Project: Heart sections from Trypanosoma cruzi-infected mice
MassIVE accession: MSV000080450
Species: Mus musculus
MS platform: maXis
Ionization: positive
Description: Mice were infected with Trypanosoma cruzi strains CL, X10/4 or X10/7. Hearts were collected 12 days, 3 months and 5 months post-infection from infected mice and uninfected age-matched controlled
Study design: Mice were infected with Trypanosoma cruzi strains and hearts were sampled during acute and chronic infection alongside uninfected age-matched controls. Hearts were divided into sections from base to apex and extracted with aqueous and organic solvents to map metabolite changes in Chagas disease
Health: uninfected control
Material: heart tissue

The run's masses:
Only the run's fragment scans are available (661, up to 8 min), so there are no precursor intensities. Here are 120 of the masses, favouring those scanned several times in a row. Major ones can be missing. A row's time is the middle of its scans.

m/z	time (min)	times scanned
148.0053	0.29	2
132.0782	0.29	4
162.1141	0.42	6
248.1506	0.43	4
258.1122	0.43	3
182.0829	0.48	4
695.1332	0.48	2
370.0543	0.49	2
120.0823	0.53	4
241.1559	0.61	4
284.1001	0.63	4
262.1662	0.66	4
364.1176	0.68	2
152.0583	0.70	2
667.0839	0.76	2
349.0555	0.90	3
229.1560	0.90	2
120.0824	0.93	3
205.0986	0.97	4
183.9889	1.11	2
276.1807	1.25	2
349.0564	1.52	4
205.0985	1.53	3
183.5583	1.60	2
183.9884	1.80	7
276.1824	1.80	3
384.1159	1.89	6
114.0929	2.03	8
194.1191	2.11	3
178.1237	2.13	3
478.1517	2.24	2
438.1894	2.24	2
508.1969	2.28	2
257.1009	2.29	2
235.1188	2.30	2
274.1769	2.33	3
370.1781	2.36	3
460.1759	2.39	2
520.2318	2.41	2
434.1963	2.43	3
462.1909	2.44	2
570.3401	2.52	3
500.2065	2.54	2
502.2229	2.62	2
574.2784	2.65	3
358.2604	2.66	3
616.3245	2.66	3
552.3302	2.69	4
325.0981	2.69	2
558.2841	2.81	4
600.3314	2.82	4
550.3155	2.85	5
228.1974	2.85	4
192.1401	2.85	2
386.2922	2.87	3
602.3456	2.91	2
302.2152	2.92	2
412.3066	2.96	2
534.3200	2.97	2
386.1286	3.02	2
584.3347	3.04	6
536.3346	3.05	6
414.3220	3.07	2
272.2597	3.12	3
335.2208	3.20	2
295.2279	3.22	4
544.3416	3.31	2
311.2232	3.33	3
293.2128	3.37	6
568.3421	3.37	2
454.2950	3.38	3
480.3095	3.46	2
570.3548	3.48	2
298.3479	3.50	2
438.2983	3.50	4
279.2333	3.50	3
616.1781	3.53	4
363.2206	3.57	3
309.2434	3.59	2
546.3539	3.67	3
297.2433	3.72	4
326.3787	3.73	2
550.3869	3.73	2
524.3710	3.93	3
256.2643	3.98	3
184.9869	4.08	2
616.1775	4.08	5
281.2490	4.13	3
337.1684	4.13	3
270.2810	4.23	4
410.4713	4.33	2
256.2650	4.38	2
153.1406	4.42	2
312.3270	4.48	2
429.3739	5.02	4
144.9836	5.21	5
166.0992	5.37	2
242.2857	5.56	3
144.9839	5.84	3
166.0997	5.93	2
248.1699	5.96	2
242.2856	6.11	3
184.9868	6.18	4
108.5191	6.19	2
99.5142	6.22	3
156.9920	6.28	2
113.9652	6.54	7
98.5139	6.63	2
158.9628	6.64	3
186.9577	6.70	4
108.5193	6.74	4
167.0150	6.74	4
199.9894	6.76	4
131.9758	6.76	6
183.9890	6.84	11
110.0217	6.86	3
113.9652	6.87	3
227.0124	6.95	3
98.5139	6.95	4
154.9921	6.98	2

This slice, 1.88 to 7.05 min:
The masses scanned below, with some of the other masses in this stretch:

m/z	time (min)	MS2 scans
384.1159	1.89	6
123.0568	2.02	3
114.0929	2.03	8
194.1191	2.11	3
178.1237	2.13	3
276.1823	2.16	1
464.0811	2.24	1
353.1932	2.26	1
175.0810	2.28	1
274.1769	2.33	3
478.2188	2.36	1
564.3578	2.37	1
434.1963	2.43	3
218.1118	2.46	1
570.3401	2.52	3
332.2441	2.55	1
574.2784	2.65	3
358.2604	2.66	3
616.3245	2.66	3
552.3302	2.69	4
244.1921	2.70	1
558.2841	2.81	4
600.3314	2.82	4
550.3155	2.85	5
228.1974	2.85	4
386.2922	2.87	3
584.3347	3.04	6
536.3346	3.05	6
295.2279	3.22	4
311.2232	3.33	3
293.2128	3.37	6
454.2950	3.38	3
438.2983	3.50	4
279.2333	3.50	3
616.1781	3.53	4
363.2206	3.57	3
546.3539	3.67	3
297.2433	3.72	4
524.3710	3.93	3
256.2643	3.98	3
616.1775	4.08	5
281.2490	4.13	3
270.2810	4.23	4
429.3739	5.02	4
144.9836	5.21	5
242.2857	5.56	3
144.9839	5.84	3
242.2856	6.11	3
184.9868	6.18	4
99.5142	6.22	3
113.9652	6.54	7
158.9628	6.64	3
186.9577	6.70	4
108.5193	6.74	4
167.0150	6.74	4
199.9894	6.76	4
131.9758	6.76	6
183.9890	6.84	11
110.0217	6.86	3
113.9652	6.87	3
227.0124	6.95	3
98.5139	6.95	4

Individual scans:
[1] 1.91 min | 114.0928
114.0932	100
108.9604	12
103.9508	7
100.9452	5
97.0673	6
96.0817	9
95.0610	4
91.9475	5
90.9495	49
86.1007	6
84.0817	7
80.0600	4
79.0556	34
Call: Tentative composition C6H12NO+. This scan alone may not settle the call.

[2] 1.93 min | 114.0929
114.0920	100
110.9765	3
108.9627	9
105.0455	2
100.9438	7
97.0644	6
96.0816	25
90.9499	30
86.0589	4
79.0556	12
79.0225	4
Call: Tentative composition C6H12NO+. This scan alone may not settle the call.

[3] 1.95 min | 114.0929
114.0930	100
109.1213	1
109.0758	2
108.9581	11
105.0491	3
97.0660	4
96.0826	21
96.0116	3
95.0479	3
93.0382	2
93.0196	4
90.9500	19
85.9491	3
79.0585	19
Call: Tentative composition C6H12NO+. This scan alone may not settle the call.

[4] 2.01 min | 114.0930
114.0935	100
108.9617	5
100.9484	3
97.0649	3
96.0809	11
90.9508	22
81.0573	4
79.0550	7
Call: Likely formula C6H11NO ([M+H]+, ion C6H12NO+).

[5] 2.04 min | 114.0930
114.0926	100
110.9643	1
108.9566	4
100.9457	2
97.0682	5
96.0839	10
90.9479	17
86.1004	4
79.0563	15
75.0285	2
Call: Tentative composition C6H12NO+. This scan alone may not settle the call.

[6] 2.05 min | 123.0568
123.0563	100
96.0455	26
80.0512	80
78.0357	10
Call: [M+H]+ of C6H6N2O, probably Nicotinamide, NC(=O)c1cccnc1. Confidence 0.75. Class: Pyridines and derivatives. This scan alone may not settle the call.
Peak assignments: 78.0357: C5H4N+; 80.0512: C5H6N+; 96.0455: C5H6NO+; 123.0563: C6H7N2O+ precursor
Structure candidates for C6H6N2O [M+H]+, most likely first: Nicotinamide, NC(=O)c1cccnc1, p=75%; other, p=25%

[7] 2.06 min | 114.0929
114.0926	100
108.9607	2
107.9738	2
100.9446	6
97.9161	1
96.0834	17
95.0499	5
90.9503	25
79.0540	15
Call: Composition C6H12NO+; not identified further. This scan alone may not settle the call.

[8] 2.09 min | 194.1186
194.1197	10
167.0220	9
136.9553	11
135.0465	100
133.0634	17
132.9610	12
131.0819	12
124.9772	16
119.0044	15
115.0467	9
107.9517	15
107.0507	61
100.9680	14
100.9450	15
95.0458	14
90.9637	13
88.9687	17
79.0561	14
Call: Composition C11H16NO2+; not identified further. Confidence 0.99.
Peak assignments: 79.0561: C6H7+; 107.0507: C7H7O+; 135.0465: C8H7O2+; 194.1197: C11H16NO2+ precursor

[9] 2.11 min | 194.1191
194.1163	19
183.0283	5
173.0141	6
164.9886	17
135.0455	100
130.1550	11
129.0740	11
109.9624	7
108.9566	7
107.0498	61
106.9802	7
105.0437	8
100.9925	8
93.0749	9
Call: Tentative composition C11H16NO2+. Confidence 0.83.
Peak assignments: 107.0498: C7H7O+; 135.0455: C8H7O2+

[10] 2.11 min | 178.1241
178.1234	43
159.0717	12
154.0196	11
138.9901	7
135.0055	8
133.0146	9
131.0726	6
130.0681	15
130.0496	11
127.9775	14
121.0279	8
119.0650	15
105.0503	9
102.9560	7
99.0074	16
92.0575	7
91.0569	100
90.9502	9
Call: Composition C11H16NO+; not identified further. This scan alone may not settle the call. Confidence 0.97.
Peak assignments: 91.0569: C7H7+; 130.0681: C9H8N+; 178.1234: C11H16NO+ precursor
Structure candidates for C11H16NO [M]+, most likely first: (2-formylphenyl)methyl-trimethylazanium, C[N+](C)(C)Cc1ccccc1C=O, p=34%; (4-formylphenyl)methyl-trimethylazanium, C[N+](C)(C)Cc1ccc(C=O)cc1, p=22%; trimethyl-(2-oxo-1-phenylethyl)azanium, C[N+](C)(C)C(C=O)c1ccccc1, p=5%; trimethyl(phenacyl)azanium, C[N+](C)(C)CC(=O)c1ccccc1, p=4%; other, p=35%

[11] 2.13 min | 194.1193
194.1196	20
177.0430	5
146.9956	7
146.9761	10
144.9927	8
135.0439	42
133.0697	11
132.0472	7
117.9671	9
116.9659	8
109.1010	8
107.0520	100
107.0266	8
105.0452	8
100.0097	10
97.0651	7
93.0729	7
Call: Composition C11H16NO2+; not identified further. This scan alone may not settle the call. Confidence 0.98.
Peak assignments: 97.0651: C6H9O+; 107.0520: C7H7O+; 109.1010: C8H13+; 132.0472: C8H6NO+; 135.0439: C8H7O2+; 194.1196: C11H16NO2+ precursor

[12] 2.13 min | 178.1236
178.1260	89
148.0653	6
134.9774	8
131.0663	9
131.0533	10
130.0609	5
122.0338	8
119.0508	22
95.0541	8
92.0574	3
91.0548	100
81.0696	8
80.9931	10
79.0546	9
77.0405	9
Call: Composition C11H16NO+; not identified further. This scan alone may not settle the call. Confidence 0.96.
Peak assignments: 77.0405: C6H5+; 79.0546: C6H7+; 81.0696: C6H9+; 91.0548: C7H7+; 119.0508: C8H7O+; 178.1260: C11H16NO+ precursor

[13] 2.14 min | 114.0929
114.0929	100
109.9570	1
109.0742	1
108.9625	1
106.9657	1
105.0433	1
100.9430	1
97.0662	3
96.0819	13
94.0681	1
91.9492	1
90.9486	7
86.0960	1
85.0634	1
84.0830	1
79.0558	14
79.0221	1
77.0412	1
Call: Likely formula C6H11NO ([M+H]+, ion C6H12NO+). This scan alone may not settle the call. Confidence 0.89.
Peak assignments: 79.0558: C6H7+; 84.0830: C5H10N+; 86.0960: C5H12N+; 96.0819: C6H10N+; 97.0662: C6H9O+; 114.0929: C6H12NO+ precursor
Structure candidates for C6H11NO [M+H]+, most likely first: Caprolactam, OC1=NCCCCC1, p=27%; Cyclohexanone oxime, ON=C1CCCCC1, p=4%; other, p=69%

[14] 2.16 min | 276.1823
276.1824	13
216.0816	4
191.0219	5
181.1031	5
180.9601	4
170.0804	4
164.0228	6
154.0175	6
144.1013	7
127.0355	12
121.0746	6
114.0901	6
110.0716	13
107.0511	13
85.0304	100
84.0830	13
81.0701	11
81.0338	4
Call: CAR 6:0;O, C13H25NO5, [M+H]+; acylcarnitine by its class-specific fragments. Only the carbons, unsaturation and extra oxygens of the chain are known.
Peak assignments: 81.0338: C5H5O+; 81.0701: C6H9+; 84.0830: C5H10N+; 85.0304: C4H5O2+; 107.0511: C7H7O+; 276.1824: C13H26NO5+ precursor

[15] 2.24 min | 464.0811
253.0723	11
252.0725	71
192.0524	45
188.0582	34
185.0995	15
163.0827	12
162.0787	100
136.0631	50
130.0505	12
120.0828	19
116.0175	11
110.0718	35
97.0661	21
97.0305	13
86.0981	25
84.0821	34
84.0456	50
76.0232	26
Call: Level 3: C14H18N5O11P | [M+H]+ | 2-[[9-[(2S,3S,4R,5R)-3,4-dihydroxy-5-(phosphonooxymethyl)oxolan-2-yl]purin-6-yl]amino]butanedioic acid or isomer | O=C(O)CC(Nc1ncnc2c1ncn2C1OC(COP(=O)(O)O)C(O)C1O)C(=O)O.
Peak assignments: 84.0456: C4H6NO+; 84.0821: C5H10N+; 86.0981: C5H12N+; 97.0305: C5H5O2+; 110.0718: C5H8N3+

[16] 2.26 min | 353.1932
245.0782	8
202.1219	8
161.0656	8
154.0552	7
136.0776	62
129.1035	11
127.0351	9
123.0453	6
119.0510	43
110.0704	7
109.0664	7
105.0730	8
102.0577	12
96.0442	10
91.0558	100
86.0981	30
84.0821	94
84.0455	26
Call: Fragments with one fitting formula: 102.0577 C4H8NO2+, 86.0981 C5H12N+, 84.0821 C5H10N+. Candidate ion formulas, none certain: C14H29N2O8+ 0.19. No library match.

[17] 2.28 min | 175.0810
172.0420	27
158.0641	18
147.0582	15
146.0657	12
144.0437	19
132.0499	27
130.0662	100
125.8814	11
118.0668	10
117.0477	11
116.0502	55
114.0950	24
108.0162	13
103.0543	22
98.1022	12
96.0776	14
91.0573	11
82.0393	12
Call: Fragments with one fitting formula: 82.0393 C3H4N3+. No confident formula. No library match.

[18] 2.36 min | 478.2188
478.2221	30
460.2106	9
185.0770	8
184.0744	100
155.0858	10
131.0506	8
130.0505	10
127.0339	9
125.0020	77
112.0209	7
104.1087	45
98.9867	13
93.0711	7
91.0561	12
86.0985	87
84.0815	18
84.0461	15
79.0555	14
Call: Fragments with one fitting formula: 104.1087 C5H14NO+, 86.0985 C5H12N+, 84.0815 C5H10N+, 84.0461 C4H6NO+, 79.0555 C6H7+. Candidate ion formulas, none certain: C27H32N3O3S+ 0.09. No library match.

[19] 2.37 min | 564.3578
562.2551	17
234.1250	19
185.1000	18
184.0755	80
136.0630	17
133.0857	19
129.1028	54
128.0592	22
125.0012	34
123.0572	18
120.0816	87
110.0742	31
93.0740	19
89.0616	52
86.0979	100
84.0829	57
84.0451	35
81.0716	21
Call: Fragments with one fitting formula: 89.0616 C4H9O2+, 86.0979 C5H12N+, 84.0829 C5H10N+, 81.0716 C6H9+. No confident formula. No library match.

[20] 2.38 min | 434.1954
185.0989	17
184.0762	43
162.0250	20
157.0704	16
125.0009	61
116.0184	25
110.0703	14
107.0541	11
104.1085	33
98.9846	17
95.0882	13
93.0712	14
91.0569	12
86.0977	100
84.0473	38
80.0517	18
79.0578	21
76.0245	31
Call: Fragments with one fitting formula: 104.1085 C5H14NO+, 95.0882 C7H11+, 86.0977 C5H12N+, 80.0517 C5H6N+. No confident formula. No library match.

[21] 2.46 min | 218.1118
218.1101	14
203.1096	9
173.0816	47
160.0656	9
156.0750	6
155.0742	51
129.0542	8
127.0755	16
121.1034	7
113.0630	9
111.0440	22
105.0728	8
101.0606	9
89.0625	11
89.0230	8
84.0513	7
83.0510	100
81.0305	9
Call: Fragments with one fitting formula: 89.0230 C3H5O3+. No confident formula. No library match.

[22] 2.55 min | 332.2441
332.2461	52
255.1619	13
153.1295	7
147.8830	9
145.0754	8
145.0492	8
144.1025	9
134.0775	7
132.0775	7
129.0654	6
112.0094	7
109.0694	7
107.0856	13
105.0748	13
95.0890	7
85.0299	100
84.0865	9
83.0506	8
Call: Level 3: CAR 10:0;O | C17H33NO5 | [M+H]+. The places of the oxygens and of any double bond are not determined.
Peak assignments: 83.0506: C5H7O+; 85.0299: C4H5O2+; 107.0856: C8H11+; 144.1025: C7H14NO2+; 145.0492: C6H9O4+; 153.1295: C10H17O+; 255.1619: C14H23O4+; 332.2461: C17H34NO5+ precursor

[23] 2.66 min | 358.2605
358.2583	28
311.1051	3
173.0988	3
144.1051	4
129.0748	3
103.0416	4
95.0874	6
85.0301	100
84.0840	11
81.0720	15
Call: [M+H]+ of CAR 12:1;O, C19H35NO5 (rule-based lipid annotation).
Peak assignments: 81.0720: C6H9+; 85.0301: C4H5O2+; 95.0874: C7H11+; 358.2583: C19H36NO5+ precursor

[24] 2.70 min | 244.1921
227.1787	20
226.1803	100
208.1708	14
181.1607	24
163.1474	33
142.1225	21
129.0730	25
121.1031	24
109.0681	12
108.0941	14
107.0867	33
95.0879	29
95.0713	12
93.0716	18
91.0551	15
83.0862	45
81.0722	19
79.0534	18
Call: Likely formula C13H25NO3 ([M+H]+, ion C13H26NO3+). Confidence 0.96.
Peak assignments: 79.0534: C6H7+; 81.0722: C6H9+; 83.0862: C6H11+; 91.0551: C7H7+; 93.0716: C7H9+; 95.0879: C7H11+; 107.0867: C8H11+; 121.1031: C9H13+; 129.0730: C10H9+; 142.1225: C8H16NO+; 181.1607: C12H21O+; 208.1708: C13H22NO+; 226.1803: C13H24NO2+
Structure candidates for C13H25NO3 [M+H]+, most likely first: 13-amino-13-oxotridecanoic acid, NC(=O)CCCCCCCCCCCC(=O)O (in silico), p=22%; other, p=78%

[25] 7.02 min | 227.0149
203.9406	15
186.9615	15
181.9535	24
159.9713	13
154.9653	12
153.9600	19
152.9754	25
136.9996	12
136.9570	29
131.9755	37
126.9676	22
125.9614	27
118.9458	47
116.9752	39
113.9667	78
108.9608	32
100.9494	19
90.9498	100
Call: Likely inorganic or metal-containing ion. This scan alone may not settle the call. Confidence 0.76.

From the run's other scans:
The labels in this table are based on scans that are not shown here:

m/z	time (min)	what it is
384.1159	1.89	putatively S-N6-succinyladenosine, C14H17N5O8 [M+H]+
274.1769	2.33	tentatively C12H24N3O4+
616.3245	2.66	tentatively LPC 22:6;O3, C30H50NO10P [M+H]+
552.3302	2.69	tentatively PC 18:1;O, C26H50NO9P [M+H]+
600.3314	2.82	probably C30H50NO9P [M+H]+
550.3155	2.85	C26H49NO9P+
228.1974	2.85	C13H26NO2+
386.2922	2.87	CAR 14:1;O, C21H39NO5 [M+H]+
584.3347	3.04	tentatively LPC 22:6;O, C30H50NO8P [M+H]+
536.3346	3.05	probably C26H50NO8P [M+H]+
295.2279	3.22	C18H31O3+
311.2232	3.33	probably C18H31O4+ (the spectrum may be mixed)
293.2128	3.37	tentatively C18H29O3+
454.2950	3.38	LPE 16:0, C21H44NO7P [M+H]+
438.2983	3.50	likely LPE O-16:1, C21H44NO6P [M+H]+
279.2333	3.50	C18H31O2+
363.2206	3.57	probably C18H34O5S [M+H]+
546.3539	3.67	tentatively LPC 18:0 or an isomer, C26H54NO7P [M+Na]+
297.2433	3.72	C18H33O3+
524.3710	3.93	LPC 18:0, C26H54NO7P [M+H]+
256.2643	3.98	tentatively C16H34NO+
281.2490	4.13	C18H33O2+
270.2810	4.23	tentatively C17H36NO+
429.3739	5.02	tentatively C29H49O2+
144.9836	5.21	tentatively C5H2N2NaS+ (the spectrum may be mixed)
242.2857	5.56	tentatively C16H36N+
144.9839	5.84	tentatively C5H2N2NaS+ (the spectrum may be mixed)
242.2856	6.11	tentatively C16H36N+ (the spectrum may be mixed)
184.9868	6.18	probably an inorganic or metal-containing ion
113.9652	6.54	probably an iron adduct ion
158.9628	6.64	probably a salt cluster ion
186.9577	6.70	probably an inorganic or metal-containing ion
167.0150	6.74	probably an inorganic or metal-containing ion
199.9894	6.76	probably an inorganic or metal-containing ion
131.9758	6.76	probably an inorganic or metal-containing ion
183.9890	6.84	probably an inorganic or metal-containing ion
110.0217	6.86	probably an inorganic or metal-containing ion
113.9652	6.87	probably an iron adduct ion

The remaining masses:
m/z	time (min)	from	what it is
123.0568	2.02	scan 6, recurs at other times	likely Nicotinamide, C6H6N2O [M+H]+ (perhaps background, or a peak's tail)
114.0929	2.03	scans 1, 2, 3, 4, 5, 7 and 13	probably C6H11NO [M+H]+
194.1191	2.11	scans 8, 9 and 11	C11H16NO2+
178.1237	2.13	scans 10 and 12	probably C11H16NO+
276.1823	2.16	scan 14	CAR 6:0;O, C13H25NO5 [M+H]+
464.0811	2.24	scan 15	tentatively 2-[[9-[(2S,3S,4R,5R)-3,4-dihydroxy-5-(phosphonooxymethyl)oxolan-2-yl]purin-6-yl]amino]butanedioic acid or an isomer, C14H18N5O11P [M+H]+
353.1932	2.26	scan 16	unknown
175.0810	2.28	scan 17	unknown
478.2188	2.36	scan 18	unknown
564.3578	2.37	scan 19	unknown
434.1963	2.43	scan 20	unknown
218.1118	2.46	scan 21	unknown
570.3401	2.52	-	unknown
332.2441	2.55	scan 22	CAR 10:0;O, C17H33NO5 [M+H]+
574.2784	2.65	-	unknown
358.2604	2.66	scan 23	CAR 12:1;O, C19H35NO5 [M+H]+
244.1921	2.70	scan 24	probably C13H25NO3 [M+H]+
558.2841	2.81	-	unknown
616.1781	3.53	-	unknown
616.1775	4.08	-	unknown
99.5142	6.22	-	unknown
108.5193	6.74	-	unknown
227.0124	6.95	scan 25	probably an inorganic or metal-containing ion
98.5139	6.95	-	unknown